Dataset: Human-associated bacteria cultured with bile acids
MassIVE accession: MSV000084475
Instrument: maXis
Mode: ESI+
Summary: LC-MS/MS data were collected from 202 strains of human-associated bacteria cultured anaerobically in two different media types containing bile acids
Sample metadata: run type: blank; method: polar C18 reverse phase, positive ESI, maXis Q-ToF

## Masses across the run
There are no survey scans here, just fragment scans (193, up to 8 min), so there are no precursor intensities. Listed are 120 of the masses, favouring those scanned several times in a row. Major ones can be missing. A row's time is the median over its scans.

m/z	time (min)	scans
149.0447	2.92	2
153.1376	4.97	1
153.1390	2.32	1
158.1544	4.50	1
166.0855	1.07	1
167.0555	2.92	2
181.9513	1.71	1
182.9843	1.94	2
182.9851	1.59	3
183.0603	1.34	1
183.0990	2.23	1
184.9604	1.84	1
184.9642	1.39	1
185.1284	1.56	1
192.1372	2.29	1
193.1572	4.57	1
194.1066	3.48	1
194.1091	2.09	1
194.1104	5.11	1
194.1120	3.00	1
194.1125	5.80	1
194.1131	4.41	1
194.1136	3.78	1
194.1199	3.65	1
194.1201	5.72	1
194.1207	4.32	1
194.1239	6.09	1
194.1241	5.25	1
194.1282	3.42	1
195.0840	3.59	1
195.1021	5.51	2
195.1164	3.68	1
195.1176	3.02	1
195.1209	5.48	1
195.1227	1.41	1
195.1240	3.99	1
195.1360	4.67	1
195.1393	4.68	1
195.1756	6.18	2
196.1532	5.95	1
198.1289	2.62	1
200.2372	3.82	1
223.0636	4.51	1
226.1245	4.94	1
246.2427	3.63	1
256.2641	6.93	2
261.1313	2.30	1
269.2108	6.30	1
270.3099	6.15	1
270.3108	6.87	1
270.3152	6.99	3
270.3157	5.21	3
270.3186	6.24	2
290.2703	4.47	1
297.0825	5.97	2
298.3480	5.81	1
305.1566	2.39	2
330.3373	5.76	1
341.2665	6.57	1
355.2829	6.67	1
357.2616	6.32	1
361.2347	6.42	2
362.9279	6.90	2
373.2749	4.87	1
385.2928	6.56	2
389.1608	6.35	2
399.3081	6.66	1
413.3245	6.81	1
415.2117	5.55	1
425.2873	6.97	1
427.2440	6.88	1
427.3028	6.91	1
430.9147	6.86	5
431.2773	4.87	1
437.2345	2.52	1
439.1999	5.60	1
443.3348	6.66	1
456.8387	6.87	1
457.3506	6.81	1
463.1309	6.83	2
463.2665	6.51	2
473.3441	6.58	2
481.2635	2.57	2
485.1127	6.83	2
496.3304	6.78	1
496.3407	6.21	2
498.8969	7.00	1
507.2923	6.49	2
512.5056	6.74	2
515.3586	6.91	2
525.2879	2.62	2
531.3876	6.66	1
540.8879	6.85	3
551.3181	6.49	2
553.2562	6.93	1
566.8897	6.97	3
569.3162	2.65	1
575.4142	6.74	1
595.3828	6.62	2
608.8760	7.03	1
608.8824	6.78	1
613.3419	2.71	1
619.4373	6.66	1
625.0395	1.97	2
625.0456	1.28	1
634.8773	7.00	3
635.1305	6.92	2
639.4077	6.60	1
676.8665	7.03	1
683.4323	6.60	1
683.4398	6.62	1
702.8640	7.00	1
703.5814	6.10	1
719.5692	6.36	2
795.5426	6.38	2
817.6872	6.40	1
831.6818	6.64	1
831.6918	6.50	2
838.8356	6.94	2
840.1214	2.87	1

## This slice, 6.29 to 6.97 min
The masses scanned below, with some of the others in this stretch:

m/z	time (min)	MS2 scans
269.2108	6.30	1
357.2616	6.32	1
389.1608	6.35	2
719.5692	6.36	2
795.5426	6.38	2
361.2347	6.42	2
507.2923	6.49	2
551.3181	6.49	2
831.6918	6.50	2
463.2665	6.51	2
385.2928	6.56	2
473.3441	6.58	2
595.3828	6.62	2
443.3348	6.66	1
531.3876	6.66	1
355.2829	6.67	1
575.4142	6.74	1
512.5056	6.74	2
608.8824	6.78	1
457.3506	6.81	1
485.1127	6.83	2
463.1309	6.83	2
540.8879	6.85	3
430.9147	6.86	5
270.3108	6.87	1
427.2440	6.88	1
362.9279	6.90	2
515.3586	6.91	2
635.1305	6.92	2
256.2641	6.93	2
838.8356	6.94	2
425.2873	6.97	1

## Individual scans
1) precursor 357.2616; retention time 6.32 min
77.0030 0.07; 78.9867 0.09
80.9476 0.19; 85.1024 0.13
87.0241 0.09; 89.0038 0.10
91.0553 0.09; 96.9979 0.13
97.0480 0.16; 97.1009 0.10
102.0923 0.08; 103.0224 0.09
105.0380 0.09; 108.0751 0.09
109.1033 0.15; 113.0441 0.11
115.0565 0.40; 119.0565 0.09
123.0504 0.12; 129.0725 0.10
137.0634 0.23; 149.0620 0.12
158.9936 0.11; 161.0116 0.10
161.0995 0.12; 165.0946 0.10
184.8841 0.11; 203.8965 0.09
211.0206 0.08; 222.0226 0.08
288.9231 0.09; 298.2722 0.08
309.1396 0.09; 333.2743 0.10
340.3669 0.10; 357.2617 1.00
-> By mass alone: 102.0923 C5H12NO+, 97.1009 C7H13+. No confident formula. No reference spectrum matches.

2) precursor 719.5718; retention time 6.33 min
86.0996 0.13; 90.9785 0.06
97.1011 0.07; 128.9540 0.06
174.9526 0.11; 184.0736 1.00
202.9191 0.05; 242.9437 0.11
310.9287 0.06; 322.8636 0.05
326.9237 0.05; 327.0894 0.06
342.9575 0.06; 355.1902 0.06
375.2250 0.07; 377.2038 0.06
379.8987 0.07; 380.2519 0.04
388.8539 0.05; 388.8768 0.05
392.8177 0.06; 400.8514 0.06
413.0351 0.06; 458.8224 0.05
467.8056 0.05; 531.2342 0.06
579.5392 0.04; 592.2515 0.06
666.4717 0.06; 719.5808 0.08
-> Fragment formulas: 184.0736 C5H15NO4P+, 97.1011 C7H13+. Tentative composition C39H80N2O7P+. Estimated probability 0.64.

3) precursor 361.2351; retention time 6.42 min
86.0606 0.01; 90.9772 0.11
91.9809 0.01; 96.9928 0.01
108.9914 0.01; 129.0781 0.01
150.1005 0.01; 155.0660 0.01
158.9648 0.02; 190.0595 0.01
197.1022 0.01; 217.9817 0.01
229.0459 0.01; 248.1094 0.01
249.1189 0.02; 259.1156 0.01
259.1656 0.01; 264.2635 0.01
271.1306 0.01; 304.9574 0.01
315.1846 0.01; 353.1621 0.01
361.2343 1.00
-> Tentative composition C20H34NaO4+. This scan alone may not settle the call.

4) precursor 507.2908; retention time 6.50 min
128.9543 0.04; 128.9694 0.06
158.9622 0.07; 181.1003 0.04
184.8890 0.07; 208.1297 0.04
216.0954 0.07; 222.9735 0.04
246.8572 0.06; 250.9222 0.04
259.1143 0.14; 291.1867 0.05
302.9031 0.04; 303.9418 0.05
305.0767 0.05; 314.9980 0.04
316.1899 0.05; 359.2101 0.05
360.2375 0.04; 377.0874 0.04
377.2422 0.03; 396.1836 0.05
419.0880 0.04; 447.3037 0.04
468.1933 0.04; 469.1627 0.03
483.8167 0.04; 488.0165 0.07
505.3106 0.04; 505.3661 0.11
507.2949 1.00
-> Tentative composition C26H44NaO8+. This scan alone may not settle the call.

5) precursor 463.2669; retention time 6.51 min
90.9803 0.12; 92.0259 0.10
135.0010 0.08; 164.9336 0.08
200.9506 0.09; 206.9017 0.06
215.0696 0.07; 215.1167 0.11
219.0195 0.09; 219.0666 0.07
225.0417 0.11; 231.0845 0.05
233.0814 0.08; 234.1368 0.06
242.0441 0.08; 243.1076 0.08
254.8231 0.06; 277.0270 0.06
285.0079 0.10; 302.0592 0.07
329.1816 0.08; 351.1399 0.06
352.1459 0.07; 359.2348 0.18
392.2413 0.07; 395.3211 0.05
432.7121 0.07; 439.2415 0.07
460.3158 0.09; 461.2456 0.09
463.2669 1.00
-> Tentative composition C24H40NaO7+. This scan alone may not settle the call.

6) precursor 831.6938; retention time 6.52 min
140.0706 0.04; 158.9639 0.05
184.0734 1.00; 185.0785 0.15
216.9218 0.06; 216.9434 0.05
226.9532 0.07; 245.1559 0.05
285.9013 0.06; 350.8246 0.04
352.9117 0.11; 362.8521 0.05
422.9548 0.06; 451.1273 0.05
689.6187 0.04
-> Peaks explained: 184.0734 C5H15NO4P+, 140.0706 C7H10NO2+. Tentative composition C47H96N2O7P+. Estimated probability 0.74.

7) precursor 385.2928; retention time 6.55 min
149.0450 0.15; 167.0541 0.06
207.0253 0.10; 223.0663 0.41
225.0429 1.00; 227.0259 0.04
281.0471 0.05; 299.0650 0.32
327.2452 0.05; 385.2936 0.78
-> Likely siloxane background ion. Estimated probability 0.95.

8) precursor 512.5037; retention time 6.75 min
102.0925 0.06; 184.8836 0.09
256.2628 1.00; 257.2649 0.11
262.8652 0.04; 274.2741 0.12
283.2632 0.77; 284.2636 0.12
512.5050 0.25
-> Composition C32H66NO3+; not identified further. This scan alone may not settle the call. Estimated probability 0.94.

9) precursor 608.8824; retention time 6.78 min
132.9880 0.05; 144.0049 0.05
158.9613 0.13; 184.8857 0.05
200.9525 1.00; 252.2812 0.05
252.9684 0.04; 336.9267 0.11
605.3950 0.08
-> Likely inorganic or metal-containing ion. Estimated probability 0.65.

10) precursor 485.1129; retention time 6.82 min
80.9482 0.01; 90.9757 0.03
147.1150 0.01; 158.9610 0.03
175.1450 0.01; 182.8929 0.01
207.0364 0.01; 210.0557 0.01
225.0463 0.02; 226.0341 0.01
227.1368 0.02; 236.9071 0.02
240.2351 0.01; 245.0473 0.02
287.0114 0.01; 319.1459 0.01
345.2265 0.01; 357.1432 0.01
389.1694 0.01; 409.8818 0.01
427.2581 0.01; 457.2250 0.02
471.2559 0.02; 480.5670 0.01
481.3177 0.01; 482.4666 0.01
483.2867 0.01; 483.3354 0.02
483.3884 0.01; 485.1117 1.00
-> Composition C23H21F3N2NaO3S+; not identified further. Another ion of the same compound would help confirm this.

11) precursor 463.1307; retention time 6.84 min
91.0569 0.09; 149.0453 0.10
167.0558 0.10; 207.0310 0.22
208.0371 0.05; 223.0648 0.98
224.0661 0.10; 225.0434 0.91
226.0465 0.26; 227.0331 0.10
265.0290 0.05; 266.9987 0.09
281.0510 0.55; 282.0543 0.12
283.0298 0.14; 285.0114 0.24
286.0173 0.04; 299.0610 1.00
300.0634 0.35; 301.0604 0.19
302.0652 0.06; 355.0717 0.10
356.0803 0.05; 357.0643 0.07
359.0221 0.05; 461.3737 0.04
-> No confident formula. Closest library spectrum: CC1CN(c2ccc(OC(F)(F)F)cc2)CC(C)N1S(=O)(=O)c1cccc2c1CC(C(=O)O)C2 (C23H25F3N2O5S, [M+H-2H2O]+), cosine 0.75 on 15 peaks; too weak to name it.

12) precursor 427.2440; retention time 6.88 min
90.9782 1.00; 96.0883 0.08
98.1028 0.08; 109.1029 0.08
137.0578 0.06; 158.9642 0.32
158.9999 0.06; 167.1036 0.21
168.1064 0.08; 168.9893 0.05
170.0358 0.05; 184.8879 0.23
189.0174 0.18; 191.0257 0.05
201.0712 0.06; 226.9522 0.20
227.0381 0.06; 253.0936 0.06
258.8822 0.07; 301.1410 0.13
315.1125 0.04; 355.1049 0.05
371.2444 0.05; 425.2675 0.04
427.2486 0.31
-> Tentative composition C24H36NaO5+. This scan alone may not settle the call. Estimated probability 0.77.

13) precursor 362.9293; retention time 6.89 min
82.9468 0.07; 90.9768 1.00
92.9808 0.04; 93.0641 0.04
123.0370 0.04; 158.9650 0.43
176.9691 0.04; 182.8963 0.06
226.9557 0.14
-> Likely salt cluster ion. Estimated probability 0.94.

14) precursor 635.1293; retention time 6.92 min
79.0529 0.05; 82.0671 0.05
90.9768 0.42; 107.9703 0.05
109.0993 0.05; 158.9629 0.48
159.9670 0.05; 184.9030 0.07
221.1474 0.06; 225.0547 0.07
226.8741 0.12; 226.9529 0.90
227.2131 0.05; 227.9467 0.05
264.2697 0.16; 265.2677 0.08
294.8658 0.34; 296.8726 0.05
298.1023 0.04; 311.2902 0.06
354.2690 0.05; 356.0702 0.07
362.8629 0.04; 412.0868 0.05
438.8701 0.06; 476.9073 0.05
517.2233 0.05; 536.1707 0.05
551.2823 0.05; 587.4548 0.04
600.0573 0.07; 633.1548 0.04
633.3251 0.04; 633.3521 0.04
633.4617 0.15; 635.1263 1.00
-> Likely inorganic or metal-containing ion. This scan alone may not settle the call. Estimated probability 0.76.

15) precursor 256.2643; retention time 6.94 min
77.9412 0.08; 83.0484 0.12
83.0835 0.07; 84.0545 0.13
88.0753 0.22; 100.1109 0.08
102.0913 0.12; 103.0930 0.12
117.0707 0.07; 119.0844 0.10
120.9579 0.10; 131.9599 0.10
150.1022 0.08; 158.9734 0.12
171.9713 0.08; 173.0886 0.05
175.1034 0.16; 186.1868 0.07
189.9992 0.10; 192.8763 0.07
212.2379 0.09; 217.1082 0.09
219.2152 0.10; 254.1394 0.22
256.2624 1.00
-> Composition C16H34NO+; not identified further. This scan alone may not settle the call.

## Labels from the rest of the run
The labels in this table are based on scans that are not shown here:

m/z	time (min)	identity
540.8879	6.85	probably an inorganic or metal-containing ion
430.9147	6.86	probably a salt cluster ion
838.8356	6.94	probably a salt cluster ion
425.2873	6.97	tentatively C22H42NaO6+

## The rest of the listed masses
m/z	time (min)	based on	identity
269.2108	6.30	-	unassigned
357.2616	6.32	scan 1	unassigned
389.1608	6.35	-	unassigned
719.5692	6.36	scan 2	tentatively C39H80N2O7P+
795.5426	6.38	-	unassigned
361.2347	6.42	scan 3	tentatively C20H34NaO4+
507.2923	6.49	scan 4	tentatively C26H44NaO8+
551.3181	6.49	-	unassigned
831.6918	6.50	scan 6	tentatively C47H96N2O7P+
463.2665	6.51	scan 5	tentatively C24H40NaO7+
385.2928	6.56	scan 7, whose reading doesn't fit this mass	unassigned
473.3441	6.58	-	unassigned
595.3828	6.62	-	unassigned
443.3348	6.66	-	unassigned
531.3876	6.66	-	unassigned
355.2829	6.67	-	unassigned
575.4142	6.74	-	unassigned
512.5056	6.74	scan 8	probably C32H66NO3+
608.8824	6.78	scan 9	probably an inorganic or metal-containing ion
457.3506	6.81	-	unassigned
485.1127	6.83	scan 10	probably C23H21F3N2NaO3S+
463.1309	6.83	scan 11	unassigned
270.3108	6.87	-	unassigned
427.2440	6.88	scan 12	tentatively C24H36NaO5+
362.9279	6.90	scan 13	probably a salt cluster ion
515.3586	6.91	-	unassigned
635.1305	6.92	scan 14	probably an inorganic or metal-containing ion
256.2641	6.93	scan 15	probably C16H34NO+